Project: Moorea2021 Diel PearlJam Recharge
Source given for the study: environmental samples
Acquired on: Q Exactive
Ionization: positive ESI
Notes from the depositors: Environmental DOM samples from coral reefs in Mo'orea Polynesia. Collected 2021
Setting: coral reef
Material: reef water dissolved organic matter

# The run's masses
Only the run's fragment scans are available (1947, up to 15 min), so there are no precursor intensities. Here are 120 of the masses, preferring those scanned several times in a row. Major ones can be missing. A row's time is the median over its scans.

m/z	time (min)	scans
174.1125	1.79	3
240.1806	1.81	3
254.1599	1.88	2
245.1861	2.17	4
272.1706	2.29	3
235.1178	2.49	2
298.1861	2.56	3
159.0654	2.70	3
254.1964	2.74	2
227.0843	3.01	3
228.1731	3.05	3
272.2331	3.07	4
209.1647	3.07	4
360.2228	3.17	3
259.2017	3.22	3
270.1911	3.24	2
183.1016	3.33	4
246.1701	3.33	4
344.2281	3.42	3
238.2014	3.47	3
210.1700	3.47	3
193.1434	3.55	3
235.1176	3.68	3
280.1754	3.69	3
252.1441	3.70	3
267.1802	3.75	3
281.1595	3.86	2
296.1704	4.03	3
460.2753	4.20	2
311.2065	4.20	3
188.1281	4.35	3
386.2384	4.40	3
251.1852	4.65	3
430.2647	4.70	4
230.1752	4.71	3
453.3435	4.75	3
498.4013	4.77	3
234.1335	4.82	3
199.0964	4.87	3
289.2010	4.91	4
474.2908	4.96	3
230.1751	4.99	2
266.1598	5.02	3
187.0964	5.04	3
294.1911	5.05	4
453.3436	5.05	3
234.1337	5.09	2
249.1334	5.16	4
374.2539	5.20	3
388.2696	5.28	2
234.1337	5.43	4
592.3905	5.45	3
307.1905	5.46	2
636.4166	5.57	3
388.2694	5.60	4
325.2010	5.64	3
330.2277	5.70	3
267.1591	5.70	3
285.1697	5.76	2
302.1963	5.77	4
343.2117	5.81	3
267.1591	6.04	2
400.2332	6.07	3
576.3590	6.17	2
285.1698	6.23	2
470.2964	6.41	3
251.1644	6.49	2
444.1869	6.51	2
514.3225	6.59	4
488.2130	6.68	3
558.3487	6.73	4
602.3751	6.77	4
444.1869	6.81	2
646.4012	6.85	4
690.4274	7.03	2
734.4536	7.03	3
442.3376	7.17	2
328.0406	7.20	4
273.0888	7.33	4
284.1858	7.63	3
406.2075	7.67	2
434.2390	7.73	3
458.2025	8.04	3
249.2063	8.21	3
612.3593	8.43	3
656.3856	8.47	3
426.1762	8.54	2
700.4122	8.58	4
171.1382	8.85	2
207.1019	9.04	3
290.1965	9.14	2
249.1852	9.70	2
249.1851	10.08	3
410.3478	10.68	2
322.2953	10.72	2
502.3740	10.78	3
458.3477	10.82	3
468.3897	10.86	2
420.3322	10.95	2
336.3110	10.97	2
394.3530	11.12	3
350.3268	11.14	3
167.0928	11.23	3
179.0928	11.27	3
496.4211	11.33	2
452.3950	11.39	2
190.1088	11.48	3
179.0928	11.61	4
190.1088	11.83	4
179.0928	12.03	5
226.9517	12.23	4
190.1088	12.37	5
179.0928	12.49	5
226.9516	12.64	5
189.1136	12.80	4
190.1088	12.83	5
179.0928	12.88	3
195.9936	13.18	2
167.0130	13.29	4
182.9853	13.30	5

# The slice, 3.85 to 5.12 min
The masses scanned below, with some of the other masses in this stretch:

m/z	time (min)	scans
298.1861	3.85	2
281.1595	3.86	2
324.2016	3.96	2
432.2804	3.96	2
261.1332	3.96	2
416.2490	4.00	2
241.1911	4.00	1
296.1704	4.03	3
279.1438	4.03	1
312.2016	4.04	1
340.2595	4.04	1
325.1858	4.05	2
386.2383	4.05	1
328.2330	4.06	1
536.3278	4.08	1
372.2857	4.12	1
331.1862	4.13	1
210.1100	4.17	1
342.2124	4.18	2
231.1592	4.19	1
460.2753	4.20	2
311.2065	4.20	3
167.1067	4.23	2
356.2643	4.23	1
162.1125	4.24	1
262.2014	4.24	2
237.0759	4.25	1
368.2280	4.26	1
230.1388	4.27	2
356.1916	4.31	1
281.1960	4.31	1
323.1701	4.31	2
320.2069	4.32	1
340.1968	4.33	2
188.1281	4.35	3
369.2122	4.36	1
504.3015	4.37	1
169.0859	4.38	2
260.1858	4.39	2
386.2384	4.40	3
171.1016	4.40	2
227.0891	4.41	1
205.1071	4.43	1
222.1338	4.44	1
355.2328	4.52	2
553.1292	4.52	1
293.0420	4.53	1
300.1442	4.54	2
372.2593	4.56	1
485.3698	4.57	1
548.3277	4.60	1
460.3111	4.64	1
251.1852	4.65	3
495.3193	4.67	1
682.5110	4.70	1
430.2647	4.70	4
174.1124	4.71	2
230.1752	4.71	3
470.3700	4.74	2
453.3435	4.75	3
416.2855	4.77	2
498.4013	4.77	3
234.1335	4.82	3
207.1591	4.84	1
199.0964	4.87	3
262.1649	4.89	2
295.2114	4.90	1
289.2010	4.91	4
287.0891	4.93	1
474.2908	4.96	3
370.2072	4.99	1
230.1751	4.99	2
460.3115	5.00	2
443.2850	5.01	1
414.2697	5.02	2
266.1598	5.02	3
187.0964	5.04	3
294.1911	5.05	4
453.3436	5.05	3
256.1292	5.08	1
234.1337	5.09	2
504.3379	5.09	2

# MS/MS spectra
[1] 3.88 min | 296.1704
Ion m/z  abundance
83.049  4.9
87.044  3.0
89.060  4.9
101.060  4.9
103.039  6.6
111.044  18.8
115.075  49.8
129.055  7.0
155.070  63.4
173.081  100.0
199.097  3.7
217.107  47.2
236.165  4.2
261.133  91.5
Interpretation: Composition C12H26NO7+; not identified further. Estimated probability 1.00.
Peak assignments:
- 83.049 C5H7O+
- 89.060 C4H9O2+
- 101.060 C5H9O2+
- 103.039 C4H7O3+
- 111.044 C6H7O2+
- 115.075 C6H11O2+
- 129.055 C6H9O3+
- 155.070 C8H11O3+
- 217.107 C10H17O5+
- 261.133 C12H21O6+ (H2O + NH3 lost)

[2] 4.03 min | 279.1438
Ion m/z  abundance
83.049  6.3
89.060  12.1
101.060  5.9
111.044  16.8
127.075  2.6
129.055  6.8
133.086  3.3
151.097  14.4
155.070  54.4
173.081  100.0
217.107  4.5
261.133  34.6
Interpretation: Tentatively O=C(CCCCC(=O)OCCOCCO)OCCO or a related isomer (C12H22O7, [M+H]+). Estimated probability 0.52. Class: Fatty Acyls.
Possible structures for C12H22O7 [M+H]+ (probability):
- O=C(CCCCC(=O)OCCOCCO)OCCO: 0.27
- 6-[2-[2-(2-hydroxyethoxy)ethoxy]ethoxy]-6-oxohexanoic acid, O=C(O)CCCCC(=O)OCCOCCOCCO: 0.03
- something else: 0.70
Peak assignments:
- 83.049 C5H7O+
- 89.060 C4H9O2+
- 101.060 C5H9O2+
- 111.044 C6H7O2+
- 129.055 C6H9O3+
- 151.097 C6H15O4+
- 173.081 C8H13O4+
- 217.107 C10H17O5+ (C2H6O2 lost)
- 261.133 C12H21O6+ (H2O lost)

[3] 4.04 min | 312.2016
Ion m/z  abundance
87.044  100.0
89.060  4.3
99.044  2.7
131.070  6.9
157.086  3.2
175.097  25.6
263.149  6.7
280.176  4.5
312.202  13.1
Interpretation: Ion C13H30NO7+, likely [M+NH4]+ of C13H26O7; structure open. Estimated probability 0.99. Class: Organooxygen compounds.
Possible structures for C13H26O7 [M+NH4]+ (probability):
- COCCOCCOCCOCCOCCOC(C)=O: 0.18
- 2-methoxy-1,4,7,10,13,16-hexaoxacyclooctadecane, COC1COCCOCCOCCOCCOCCO1: 0.07
- COCCOCCOCCOCCOCCOCC=O: 0.03
- something else: 0.72
Peak assignments:
- 87.044 C4H7O2+
- 89.060 C4H9O2+
- 131.070 C6H11O3+
- 263.149 C12H23O6+
- 280.176 C12H26NO6+ (CH4O lost)
- 312.202 C13H30NO7+ precursor

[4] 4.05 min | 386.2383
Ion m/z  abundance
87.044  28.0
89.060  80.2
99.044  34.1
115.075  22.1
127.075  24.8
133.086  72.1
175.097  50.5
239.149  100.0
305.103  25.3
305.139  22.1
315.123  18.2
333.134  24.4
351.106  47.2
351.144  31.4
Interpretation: Ion C16H36NO9+, likely [M+NH4]+ of C16H32O9; structure open. This scan alone may not settle the call. Estimated probability 0.91.
Peak assignments:
- 87.044 C4H7O2+
- 89.060 C4H9O2+
- 99.044 C5H7O2+
- 115.075 C6H11O2+
- 127.075 C7H11O2+
- 133.086 C6H13O3+
- 175.097 C8H15O4+
- 239.149 C10H23O6+

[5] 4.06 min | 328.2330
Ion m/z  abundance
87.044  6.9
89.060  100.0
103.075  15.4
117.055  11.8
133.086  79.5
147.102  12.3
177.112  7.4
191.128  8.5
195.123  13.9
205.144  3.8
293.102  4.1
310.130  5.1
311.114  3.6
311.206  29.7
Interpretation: Ion C14H34NO7+, likely [M+NH4]+ of C14H30O7; structure open. Estimated probability 0.98.
Possible structures for C14H30O7 [M+NH4]+ (probability):
- OCCCOCCOCCOCCOCCOCCCO: 0.10
- OCCCOCCCOCCOCCOCCOCCO (in silico): 0.05
- CC(O)COC(C)COCCOCCOCCOCCO (in silico): 0.04
- something else: 0.81
Peak assignments:
- 87.044 C4H7O2+
- 89.060 C4H9O2+
- 103.075 C5H11O2+
- 117.055 C5H9O3+
- 133.086 C6H13O3+
- 147.102 C7H15O3+
- 177.112 C8H17O4+
- 195.123 C8H19O5+
- 311.206 C14H31O7+ (NH3 lost)

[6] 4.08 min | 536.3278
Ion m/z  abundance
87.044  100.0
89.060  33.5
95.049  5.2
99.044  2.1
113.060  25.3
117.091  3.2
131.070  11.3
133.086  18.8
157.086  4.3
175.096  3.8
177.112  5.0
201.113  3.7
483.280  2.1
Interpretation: Ion C22H50NO13+, likely [M+NH4]+ of C22H46O13; structure open. Estimated probability 0.84.
Peak assignments:
- 87.044 C4H7O2+
- 89.060 C4H9O2+
- 95.049 C6H7O+
- 113.060 C6H9O2+
- 131.070 C6H11O3+
- 133.086 C6H13O3+
- 157.086 C8H13O3+
- 177.112 C8H17O4+

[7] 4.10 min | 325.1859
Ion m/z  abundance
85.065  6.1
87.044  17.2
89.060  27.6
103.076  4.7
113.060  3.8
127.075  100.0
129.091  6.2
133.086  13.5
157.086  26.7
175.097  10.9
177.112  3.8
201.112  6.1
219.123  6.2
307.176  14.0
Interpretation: Ion C14H29O8+, likely [M+H]+ of C14H28O8; structure open. Estimated probability 0.98.
Peak assignments:
- 85.065 C5H9O+
- 87.044 C4H7O2+
- 89.060 C4H9O2+
- 103.076 C5H11O2+
- 127.075 C7H11O2+
- 129.091 C7H13O2+
- 133.086 C6H13O3+
- 157.086 C8H13O3+
- 175.097 C8H15O4+
- 219.123 C10H19O5+
- 307.176 C14H27O7+ (H2O lost)

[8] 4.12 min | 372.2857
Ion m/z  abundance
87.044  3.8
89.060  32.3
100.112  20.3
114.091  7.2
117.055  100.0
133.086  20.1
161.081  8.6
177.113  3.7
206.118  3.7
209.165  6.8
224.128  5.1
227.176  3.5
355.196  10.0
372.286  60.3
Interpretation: Best ion formula, uncertain: C19H38N3O4+. Estimated probability 0.52.
Peak assignments:
- 100.112 C6H14N+
- 114.091 C6H12NO+
- 117.055 C5H9O3+
- 161.081 C7H13O4+
- 209.165 C12H21N2O+
- 372.286 C19H38N3O4+ precursor

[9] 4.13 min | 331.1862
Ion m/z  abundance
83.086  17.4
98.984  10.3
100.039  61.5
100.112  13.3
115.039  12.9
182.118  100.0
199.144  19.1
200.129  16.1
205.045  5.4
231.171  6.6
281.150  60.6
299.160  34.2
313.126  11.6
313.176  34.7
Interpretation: Ion C15H27N2O6+, likely [M+H]+ of C15H26N2O6; structure open. Estimated probability 0.98.
Peak assignments:
- 83.086 C6H11+
- 100.039 C4H6NO2+
- 100.112 C6H14N+
- 115.039 C5H7O3+
- 182.118 C10H16NO2+
- 199.144 C10H19N2O2+
- 200.129 C10H18NO3+
- 205.045 C6H9N2O6+
- 231.171 C11H23N2O3+
- 281.150 C14H21N2O4+
- 299.160 C14H23N2O5+ (CH4O lost)
- 313.176 C15H25N2O5+ (H2O lost)

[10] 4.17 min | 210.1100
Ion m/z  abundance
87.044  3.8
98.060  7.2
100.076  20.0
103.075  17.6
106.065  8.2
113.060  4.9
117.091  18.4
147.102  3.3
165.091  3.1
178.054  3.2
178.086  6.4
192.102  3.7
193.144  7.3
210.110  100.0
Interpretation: Ion C9H17NNaO3+, likely [M+Na]+ of C9H17NO3; structure open. Estimated probability 0.91. Class: Fatty Acyls. This ion alone may not settle the call.
Peak assignments:
- 87.044 C4H7O2+
- 98.060 C5H8NO+
- 100.076 C5H10NO+
- 103.075 C5H11O2+
- 106.065 C7H8N+
- 113.060 C6H9O2+ (C3H8NNaO lost)
- 117.091 C6H13O2+ (C3H4NNaO lost)
- 147.102 C7H15O3+ (C2H2NNa lost)
- 210.110 C9H17NNaO3+ precursor

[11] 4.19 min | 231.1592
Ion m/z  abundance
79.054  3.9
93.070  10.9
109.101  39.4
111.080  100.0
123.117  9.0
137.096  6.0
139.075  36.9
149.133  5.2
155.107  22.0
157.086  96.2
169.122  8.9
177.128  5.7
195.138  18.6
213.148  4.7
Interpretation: Composition C12H23O4+; not identified further. Estimated probability 1.00.
Peak assignments:
- 93.070 C7H9+
- 109.101 C8H13+
- 111.080 C7H11O+
- 123.117 C9H15+
- 137.096 C9H13O+
- 149.133 C11H17+
- 155.107 C9H15O2+ (C3H8O2 lost)
- 157.086 C8H13O3+ (C4H10O lost)
- 169.122 C10H17O2+ (C2H6O2 lost)
- 177.128 C12H17O+ (3 H2O lost)
- 195.138 C12H19O2+ (2 H2O lost)
- 213.148 C12H21O3+ (H2O lost)

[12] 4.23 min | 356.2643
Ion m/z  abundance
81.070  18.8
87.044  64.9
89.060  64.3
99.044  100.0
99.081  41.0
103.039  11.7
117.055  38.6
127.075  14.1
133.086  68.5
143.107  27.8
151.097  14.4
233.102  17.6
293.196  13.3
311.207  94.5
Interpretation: Ion C16H38NO7+, likely [M+NH4]+ of C16H34O7; structure open. Estimated probability 0.79.
Peak assignments:
- 81.070 C6H9+
- 87.044 C4H7O2+
- 89.060 C4H9O2+
- 99.044 C5H7O2+
- 99.081 C6H11O+
- 103.039 C4H7O3+
- 117.055 C5H9O3+
- 127.075 C7H11O2+
- 133.086 C6H13O3+
- 143.107 C8H15O2+
- 151.097 C6H15O4+
- 293.196 C14H29O6+
- 311.207 C14H31O7+ (C2H7N lost)

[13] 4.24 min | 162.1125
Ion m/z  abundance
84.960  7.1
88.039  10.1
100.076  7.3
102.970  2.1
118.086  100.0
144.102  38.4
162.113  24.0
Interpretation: Composition C7H16NO3+; not identified further. Estimated probability 1.00.
Peak assignments:
- 88.039 C3H6NO2+ (C4H10O lost)
- 100.076 C5H10NO+ (C2H6O2 lost)
- 118.086 C5H12NO2+ (C2H4O lost)
- 144.102 C7H14NO2+ (H2O lost)
- 162.113 C7H16NO3+ precursor

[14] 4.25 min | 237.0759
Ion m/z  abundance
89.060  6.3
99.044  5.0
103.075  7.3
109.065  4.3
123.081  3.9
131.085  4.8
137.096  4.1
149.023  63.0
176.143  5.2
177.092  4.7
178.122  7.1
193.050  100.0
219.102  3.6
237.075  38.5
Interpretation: Ion C12H13O5+, likely [M+H]+ of C12H12O5; structure open. Estimated probability 0.81.
Possible structures (probability):
- O=C1OCCOCCOC(=O)c2cccc1c2 as [M+H]+: 0.13
- O=C1OCCOCCOC(=O)c2ccc1cc2 as [M+H]+: 0.12
- O=C1OCCOCCOC(=O)c2ccccc21 as [M+H]+: 0.08
- Bis(2-Hydroxyethyl) terephthalate, O=C(OCCO)c1ccc(C(=O)OCCO)cc1 as [M+H-H2O]+: 0.06
- something else: 0.61
Peak assignments:
- 89.060 C4H9O2+
- 99.044 C5H7O2+
- 109.065 C7H9O+
- 131.085 C10H11+
- 137.096 C9H13O+ (C3O4 lost)
- 149.023 C8H5O3+ (C4H8O2 lost)
- 193.050 C10H9O4+ (C2H4O lost)
- 237.075 C12H13O5+ precursor

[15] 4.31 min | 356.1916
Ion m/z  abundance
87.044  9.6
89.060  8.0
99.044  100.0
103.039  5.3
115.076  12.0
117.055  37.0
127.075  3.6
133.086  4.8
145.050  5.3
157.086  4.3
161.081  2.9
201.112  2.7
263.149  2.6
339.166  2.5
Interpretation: Ion C14H30NO9+, likely [M+NH4]+ of C14H26O9; structure open. Estimated probability 0.91.
Possible structures for C14H26O9 [M+NH4]+ (probability):
- O=C(O)CCOCCOCCOCCOCCOCCC(=O)O: 0.46
- something else: 0.54
Peak assignments:
- 87.044 C4H7O2+
- 89.060 C4H9O2+
- 99.044 C5H7O2+
- 103.039 C4H7O3+
- 115.076 C6H11O2+
- 117.055 C5H9O3+
- 133.086 C6H13O3+
- 145.050 C6H9O4+
- 157.086 C8H13O3+

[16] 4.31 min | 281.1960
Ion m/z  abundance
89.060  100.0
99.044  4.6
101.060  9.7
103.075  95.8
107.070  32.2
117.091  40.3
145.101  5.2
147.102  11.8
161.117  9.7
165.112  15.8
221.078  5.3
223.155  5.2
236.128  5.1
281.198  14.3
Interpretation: Ion C13H29O6+, likely [M+H]+ of C13H28O6; structure open. Estimated probability 0.97.
Peak assignments:
- 89.060 C4H9O2+
- 99.044 C5H7O2+
- 101.060 C5H9O2+
- 103.075 C5H11O2+
- 107.070 C4H11O3+
- 117.091 C6H13O2+
- 145.101 C11H13+
- 147.102 C7H15O3+
- 161.117 C8H17O3+
- 165.112 C7H17O4+
- 223.155 C10H23O5+ (C3H6O lost)
- 281.198 C13H29O6+ precursor

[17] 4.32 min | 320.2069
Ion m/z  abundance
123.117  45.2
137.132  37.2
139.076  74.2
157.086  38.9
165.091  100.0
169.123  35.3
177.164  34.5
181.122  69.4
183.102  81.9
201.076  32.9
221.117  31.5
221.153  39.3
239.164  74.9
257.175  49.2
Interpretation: Best ion formula, uncertain: C15H30NO6+. Estimated probability 0.52.
Peak assignments:
- 123.117 C9H15+
- 137.132 C10H17+
- 139.076 C8H11O2+
- 157.086 C8H13O3+
- 165.091 C10H13O2+
- 169.123 C10H17O2+
- 177.164 C13H21+
- 221.117 C13H17O3+
- 221.153 C14H21O2+
- 239.164 C14H23O3+
- 257.175 C14H25O4+ (CH5NO2 lost)

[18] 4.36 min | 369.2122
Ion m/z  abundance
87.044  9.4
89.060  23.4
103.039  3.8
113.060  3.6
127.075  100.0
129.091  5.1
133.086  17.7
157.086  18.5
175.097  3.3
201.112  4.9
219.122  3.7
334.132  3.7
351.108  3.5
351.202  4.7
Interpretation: Ion C16H33O9+, likely [M+H]+ of C16H32O9; structure open. Estimated probability 0.94.
Peak assignments:
- 87.044 C4H7O2+
- 89.060 C4H9O2+
- 127.075 C7H11O2+
- 129.091 C7H13O2+
- 133.086 C6H13O3+
- 157.086 C8H13O3+
- 201.112 C10H17O4+
- 351.202 C16H31O8+ (H2O lost)

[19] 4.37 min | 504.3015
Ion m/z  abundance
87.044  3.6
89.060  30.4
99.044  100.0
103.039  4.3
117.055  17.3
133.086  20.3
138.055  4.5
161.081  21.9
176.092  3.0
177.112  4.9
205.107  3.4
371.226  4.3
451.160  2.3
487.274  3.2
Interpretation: Ion C21H46NO12+, likely [M+NH4]+ of C21H42O12; structure open. Estimated probability 0.94.
Possible structures for C21H42O12 [M+NH4]+ (probability):
- O=C(O)CCOCCOCCOCCOCCOCCOCCOCCOCCOCCO: 0.26
- O=C(CCOCCOCCOCCOCCOCCOCCOCCOCCO)OCCO (in silico): 0.07
- something else: 0.67
Peak assignments:
- 89.060 C4H9O2+
- 99.044 C5H7O2+
- 103.039 C4H7O3+
- 117.055 C5H9O3+
- 133.086 C6H13O3+
- 161.081 C7H13O4+
- 177.112 C8H17O4+

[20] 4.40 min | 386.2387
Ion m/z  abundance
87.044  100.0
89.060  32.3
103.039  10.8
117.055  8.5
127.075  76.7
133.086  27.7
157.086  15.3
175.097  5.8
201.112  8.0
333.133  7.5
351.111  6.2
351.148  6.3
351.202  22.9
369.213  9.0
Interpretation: Comes out with scan 18, and the two masses fit one molecule, C16H32O9, as [M+H]+ there and [M+NH4]+ here. So this ion is probably C16H36NO9+.
Peak assignments:
- 87.044 C4H7O2+
- 89.060 C4H9O2+
- 103.039 C4H7O3+
- 117.055 C5H9O3+
- 127.075 C7H11O2+
- 133.086 C6H13O3+
- 157.086 C8H13O3+
- 175.097 C8H15O4+
- 201.112 C10H17O4+
- 351.202 C16H31O8+ (H2O + NH3 lost)
- 369.213 C16H33O9+ (NH3 lost)

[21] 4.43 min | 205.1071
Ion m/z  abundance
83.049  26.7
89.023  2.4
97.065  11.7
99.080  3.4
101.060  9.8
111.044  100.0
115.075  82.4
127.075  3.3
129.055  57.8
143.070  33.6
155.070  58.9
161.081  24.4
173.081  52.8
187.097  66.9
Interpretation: Ion C9H17O5+, likely [M+H]+ of C9H16O5; structure open. Estimated probability 0.98.
Possible structures for C9H16O5 [M+H]+ (probability):
- COC(=O)CCCCC(=O)OCCO (in silico): 0.07
- O=C(O)CCCCCC(=O)OCCO (in silico): 0.04
- something else: 0.89
Peak assignments:
- 83.049 C5H7O+
- 97.065 C6H9O+
- 101.060 C5H9O2+
- 111.044 C6H7O2+
- 115.075 C6H11O2+ (C3H6O3 lost)
- 129.055 C6H9O3+ (C3H8O2 lost)
- 143.070 C7H11O3+ (C2H6O2 lost)
- 155.070 C8H11O3+
- 161.081 C7H13O4+ (C2H4O lost)
- 173.081 C8H13O4+ (CH4O lost)
- 187.097 C9H15O4+ (H2O lost)

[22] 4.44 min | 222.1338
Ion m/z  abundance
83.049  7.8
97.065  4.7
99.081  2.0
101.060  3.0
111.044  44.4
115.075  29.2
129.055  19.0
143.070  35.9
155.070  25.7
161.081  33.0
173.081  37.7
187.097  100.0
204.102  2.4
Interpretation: Elutes with scan 21, and together they fit one molecule, C9H16O5, as [M+H]+ there and [M+NH4]+ here. The ion is then C9H20NO5+.
Peak assignments:
- 83.049 C5H7O+
- 97.065 C6H9O+
- 111.044 C6H7O2+
- 115.075 C6H11O2+
- 129.055 C6H9O3+
- 143.070 C7H11O3+
- 155.070 C8H11O3+
- 161.081 C7H13O4+ (C2H7NO lost)
- 173.081 C8H13O4+
- 187.097 C9H15O4+ (H2O + NH3 lost)

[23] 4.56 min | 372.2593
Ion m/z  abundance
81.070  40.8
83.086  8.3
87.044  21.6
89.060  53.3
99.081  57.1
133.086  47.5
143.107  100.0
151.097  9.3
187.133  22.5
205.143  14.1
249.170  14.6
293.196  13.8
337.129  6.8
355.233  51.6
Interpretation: Ion C16H38NO8+, likely [M+NH4]+ of C16H34O8; structure open. Estimated probability 0.98.
Peak assignments:
- 81.070 C6H9+
- 83.086 C6H11+
- 87.044 C4H7O2+
- 89.060 C4H9O2+
- 99.081 C6H11O+
- 133.086 C6H13O3+
- 143.107 C8H15O2+
- 151.097 C6H15O4+
- 187.133 C10H19O3+
- 293.196 C14H29O6+
- 355.233 C16H35O8+ (NH3 lost)

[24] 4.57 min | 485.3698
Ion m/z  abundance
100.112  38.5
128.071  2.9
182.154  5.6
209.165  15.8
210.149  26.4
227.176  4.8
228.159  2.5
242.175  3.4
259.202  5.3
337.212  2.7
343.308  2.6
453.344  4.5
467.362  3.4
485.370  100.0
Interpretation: Ion C25H49N4O5+, likely [M+H]+ of C25H48N4O5; structure open. Estimated probability 0.99.
Peak assignments:
- 100.112 C6H14N+
- 128.071 C6H10NO2+
- 182.154 C11H20NO+
- 209.165 C12H21N2O+
- 210.149 C12H20NO2+
- 227.176 C12H23N2O2+
- 228.159 C12H22NO3+
- 242.175 C13H24NO3+
- 259.202 C13H27N2O3+
- 343.308 C18H39N4O2+
- 453.344 C24H45N4O4+ (CH4O lost)
- 467.362 C25H47N4O4+ (H2O lost)
- 485.370 C25H49N4O5+ precursor

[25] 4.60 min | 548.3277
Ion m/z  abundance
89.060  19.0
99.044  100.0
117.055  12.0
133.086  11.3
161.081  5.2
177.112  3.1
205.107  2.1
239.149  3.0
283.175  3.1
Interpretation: Ion C23H50NO13+, likely [M+NH4]+ of C23H46O13; structure open. Estimated probability 0.96.
Possible structures for C23H46O13 [M+NH4]+ (probability):
- O=C(O)CCOCCOCCOCCOCCOCCOCCOCCOCCOCCOCCO: 0.13
- O=C(CCOCCOCCOCCOCCOCCOCCOCCOCCOCCO)OCCO (in silico): 0.08
- something else: 0.79
Peak assignments:
- 89.060 C4H9O2+
- 99.044 C5H7O2+
- 117.055 C5H9O3+
- 133.086 C6H13O3+
- 161.081 C7H13O4+

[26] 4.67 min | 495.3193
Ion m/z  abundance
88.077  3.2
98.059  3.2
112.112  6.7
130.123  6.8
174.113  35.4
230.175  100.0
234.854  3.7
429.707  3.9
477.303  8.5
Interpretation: Candidate ion formulas, none certain: C23H48N2O7P+, score 0.18. Small ions: 174.113 C8H16NO3+, 130.123 C7H16NO+, 112.112 C7H14N+.

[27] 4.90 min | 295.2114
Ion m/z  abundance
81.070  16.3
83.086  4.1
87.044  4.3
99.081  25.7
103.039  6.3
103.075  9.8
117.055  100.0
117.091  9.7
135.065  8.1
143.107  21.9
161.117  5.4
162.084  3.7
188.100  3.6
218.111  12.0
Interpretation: Ion C14H31O6+, likely [M+H]+ of C14H30O6; structure open. Estimated probability 0.91.
Peak assignments:
- 81.070 C6H9+
- 83.086 C6H11+
- 87.044 C4H7O2+
- 99.081 C6H11O+
- 103.039 C4H7O3+
- 103.075 C5H11O2+
- 117.055 C5H9O3+
- 117.091 C6H13O2+
- 135.065 C5H11O4+
- 143.107 C8H15O2+
- 161.117 C8H17O3+

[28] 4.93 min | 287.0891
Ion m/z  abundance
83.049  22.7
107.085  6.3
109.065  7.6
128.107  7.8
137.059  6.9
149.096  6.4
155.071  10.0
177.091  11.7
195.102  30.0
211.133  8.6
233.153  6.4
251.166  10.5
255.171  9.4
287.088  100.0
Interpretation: Ion C11H20KO6+, likely [M+K]+ of C11H20O6; structure open. This ion alone may not settle the call. Estimated probability 0.92.
Peak assignments:
- 83.049 C5H7O+
- 107.085 C8H11+
- 109.065 C7H9O+
- 137.059 C8H9O2+
- 149.096 C10H13O+
- 155.071 C8H11O3+
- 177.091 C11H13O2+
- 195.102 C11H15O3+
- 287.088 C11H20KO6+ precursor

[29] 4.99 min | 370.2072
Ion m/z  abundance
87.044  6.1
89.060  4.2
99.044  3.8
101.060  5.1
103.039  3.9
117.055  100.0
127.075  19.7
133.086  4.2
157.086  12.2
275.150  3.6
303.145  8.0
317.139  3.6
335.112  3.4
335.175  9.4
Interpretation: Best ion formula, uncertain: C15H32NO9+. Estimated probability 0.56.
Peak assignments:
- 87.044 C4H7O2+
- 89.060 C4H9O2+
- 101.060 C5H9O2+
- 117.055 C5H9O3+
- 127.075 C7H11O2+
- 133.086 C6H13O3+
- 157.086 C8H13O3+
- 303.145 C14H23O7+

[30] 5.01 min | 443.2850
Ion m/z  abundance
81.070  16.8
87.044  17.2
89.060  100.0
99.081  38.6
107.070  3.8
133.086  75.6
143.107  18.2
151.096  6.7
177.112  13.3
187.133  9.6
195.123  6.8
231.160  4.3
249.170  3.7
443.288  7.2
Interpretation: Ion C20H43O10+, likely [M+H]+ of C20H42O10; structure open. Estimated probability 0.97. Class: Organooxygen compounds.
Possible structures for C20H42O10 [M+H]+ (probability):
- CCC(CO)(COCCOCCOCCO)COCCOCCOCCOCCO (in silico): 0.08
- CCC(COCCOCCO)(COCCOCCO)COCCOCCOCCO: 0.07
- CCC(O)COCCOCCOCCOCCOCCOCCOCCOCCO: 0.04
- OCCOCCOCCOCCOCCCCC(O)COCCOCCOCCO (in silico): 0.03
- something else: 0.78
Peak assignments:
- 81.070 C6H9+
- 87.044 C4H7O2+
- 89.060 C4H9O2+
- 99.081 C6H11O+
- 133.086 C6H13O3+
- 143.107 C8H15O2+
- 151.096 C6H15O4+
- 177.112 C8H17O4+
- 187.133 C10H19O3+
- 195.123 C8H19O5+
- 231.160 C12H23O4+
- 443.288 C20H43O10+ precursor

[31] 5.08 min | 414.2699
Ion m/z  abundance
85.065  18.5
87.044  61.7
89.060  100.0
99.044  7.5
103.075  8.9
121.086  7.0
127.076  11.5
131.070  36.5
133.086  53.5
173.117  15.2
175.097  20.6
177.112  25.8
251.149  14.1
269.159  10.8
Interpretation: Ion C18H40NO9+, likely [M+NH4]+ of C18H36O9; structure open. Estimated probability 0.98.
Peak assignments:
- 85.065 C5H9O+
- 87.044 C4H7O2+
- 89.060 C4H9O2+
- 99.044 C5H7O2+
- 103.075 C5H11O2+
- 121.086 C5H13O3+
- 127.076 C7H11O2+
- 131.070 C6H11O3+
- 133.086 C6H13O3+
- 173.117 C9H17O3+
- 175.097 C8H15O4+
- 177.112 C8H17O4+
- 251.149 C11H23O6+
- 269.159 C11H25O7+

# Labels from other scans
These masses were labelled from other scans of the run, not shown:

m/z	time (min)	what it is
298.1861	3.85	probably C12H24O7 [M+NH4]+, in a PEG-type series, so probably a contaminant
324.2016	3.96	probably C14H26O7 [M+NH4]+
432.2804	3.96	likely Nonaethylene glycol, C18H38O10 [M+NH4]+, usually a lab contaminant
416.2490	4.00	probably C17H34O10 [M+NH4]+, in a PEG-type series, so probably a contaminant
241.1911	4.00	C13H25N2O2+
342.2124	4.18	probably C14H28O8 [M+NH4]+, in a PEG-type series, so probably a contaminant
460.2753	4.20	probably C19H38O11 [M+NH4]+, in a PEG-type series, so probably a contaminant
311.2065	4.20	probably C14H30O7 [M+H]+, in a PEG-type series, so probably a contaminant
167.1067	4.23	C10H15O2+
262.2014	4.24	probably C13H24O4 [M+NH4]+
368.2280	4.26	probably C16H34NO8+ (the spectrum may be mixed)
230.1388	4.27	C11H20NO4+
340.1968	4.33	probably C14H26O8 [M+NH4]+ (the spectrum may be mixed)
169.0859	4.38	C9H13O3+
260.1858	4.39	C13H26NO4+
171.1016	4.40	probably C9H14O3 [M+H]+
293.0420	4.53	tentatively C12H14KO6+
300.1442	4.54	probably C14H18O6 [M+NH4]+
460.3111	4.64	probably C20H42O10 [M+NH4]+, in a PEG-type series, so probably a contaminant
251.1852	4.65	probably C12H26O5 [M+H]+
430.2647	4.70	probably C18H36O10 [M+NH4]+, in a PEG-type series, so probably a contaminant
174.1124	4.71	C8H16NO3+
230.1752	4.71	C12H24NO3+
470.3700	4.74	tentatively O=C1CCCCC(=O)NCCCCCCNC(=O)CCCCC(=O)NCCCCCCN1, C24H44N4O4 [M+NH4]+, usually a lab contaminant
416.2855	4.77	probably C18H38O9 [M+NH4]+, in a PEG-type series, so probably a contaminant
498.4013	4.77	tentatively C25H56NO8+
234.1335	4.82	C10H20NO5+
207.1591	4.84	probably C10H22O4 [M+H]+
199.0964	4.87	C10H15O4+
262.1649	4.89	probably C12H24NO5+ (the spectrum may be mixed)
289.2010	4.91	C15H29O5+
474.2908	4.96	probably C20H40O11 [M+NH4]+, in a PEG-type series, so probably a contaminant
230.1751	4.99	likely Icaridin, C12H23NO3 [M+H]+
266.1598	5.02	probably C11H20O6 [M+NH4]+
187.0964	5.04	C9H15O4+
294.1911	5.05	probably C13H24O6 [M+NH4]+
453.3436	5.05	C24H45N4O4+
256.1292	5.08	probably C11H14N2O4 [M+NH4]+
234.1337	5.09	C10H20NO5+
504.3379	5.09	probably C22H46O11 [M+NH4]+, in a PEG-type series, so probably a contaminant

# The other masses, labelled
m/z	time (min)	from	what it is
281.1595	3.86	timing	probably [M+H]+ of the molecule that gives 298.1861 (C12H24O7), in a PEG-type series, so probably a contaminant
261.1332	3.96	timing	probably [M+H-H2O]+ of the molecule that gives 279.1438 (tentatively O=C(CCCCC(=O)OCCOCCO)OCCO or an isomer), usually a lab contaminant
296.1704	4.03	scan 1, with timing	probably [M+NH4]+ of the molecule that gives 279.1438 (tentatively O=C(CCCCC(=O)OCCOCCO)OCCO or an isomer), usually a lab contaminant
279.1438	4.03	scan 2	tentatively O=C(CCCCC(=O)OCCOCCO)OCCO or an isomer, C12H22O7 [M+H]+, usually a lab contaminant
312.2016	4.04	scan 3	probably C13H26O7 [M+NH4]+
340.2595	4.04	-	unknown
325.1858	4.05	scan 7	probably C14H28O8 [M+H]+
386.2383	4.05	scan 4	probably C16H32O9 [M+NH4]+, in a PEG-type series, so probably a contaminant
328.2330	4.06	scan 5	probably C14H30O7 [M+NH4]+, in a PEG-type series, so probably a contaminant
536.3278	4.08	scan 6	probably C22H46O13 [M+NH4]+, in a PEG-type series, so probably a contaminant
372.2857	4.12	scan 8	tentatively C19H38N3O4+
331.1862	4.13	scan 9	probably C15H26N2O6 [M+H]+
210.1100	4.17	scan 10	probably C9H17NO3 [M+Na]+
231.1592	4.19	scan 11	C12H23O4+
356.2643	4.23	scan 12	probably C16H34O7 [M+NH4]+
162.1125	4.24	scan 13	C7H16NO3+
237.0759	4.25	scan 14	probably C12H12O5 [M+H]+
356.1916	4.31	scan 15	probably C14H26O9 [M+NH4]+
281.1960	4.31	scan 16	probably C13H28O6 [M+H]+
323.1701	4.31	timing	probably [M+H]+ of the molecule that gives 340.1968 (C14H26O8)
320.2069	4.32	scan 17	tentatively C15H30NO6+
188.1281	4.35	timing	probably [M+NH4]+ of the molecule that gives 171.1016 (C9H14O3)
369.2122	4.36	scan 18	probably C16H32O9 [M+H]+
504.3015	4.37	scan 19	probably C21H42O12 [M+NH4]+, in a PEG-type series, so probably a contaminant
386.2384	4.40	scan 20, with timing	probably [M+NH4]+ of the molecule that gives 369.2122 (C16H32O9)
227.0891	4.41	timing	probably [M+Na]+ of the molecule that gives 205.1071 (C9H16O5)
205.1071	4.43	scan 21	probably C9H16O5 [M+H]+
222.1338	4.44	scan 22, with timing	probably [M+NH4]+ of the molecule that gives 205.1071 (C9H16O5)
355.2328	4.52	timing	probably [M+H]+ of the molecule that gives 372.2593 (C16H34O8), in a PEG-type series, so probably a contaminant
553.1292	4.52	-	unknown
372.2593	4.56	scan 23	probably C16H34O8 [M+NH4]+, in a PEG-type series, so probably a contaminant
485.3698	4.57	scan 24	probably C25H48N4O5 [M+H]+
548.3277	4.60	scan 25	probably C23H46O13 [M+NH4]+, in a PEG-type series, so probably a contaminant
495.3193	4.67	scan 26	unknown
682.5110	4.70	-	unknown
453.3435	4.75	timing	probably [M+H]+ of the molecule that gives 470.3700 (tentatively O=C1CCCCC(=O)NCCCCCCNC(=O)CCCCC(=O)NCCCCCCN1), usually a lab contaminant
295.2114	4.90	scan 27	probably C14H30O6 [M+H]+
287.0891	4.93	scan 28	probably C11H20O6 [M+K]+
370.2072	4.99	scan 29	tentatively C15H32NO9+
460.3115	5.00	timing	probably [M+NH4]+ of the molecule that gives 443.2850 (C20H42O10), in a PEG-type series, so probably a contaminant
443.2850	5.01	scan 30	probably C20H42O10 [M+H]+, in a PEG-type series, so probably a contaminant
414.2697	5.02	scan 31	probably C18H36O9 [M+NH4]+

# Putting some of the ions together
- At 3.85 min, 2 masses probably come from one molecule, C12H24O7, in a PEG-type series, so probably a contaminant: 298.1861 [M+NH4]+ and 281.1595 [M+H]+.
- At 4.03 min, 3 masses probably come from one molecule, tentatively O=C(CCCCC(=O)OCCOCCO)OCCO or an isomer (C12H22O7), usually a lab contaminant: 279.1438 [M+H]+, 296.1704 [M+NH4]+ and 261.1332 [M+H-H2O]+.
- At 4.33 min, 2 masses probably come from one molecule, C14H26O8: 340.1968 [M+NH4]+ and 323.1701 [M+H]+.
- At 4.36 min, 2 masses probably come from one molecule, C16H32O9: 369.2122 [M+H]+ and 386.2384 [M+NH4]+.
- At 4.40 min, 2 masses probably come from one molecule, C9H14O3: 171.1016 [M+H]+ and 188.1281 [M+NH4]+.
- At 4.43 min, 3 masses probably come from one molecule, C9H16O5: 205.1071 [M+H]+, 227.0891 [M+Na]+ and 222.1338 [M+NH4]+.
- At 4.56 min, 2 masses probably come from one molecule, C16H34O8, in a PEG-type series, so probably a contaminant: 372.2593 [M+NH4]+ and 355.2328 [M+H]+.
- At 4.74 min, 2 masses probably come from one molecule, tentatively O=C1CCCCC(=O)NCCCCCCNC(=O)CCCCC(=O)NCCCCCCN1 (C24H44N4O4), usually a lab contaminant: 470.3700 [M+NH4]+ and 453.3435 [M+H]+.
- At 5.01 min, 2 masses probably come from one molecule, C20H42O10, in a PEG-type series, so probably a contaminant: 443.2850 [M+H]+ and 460.3115 [M+NH4]+.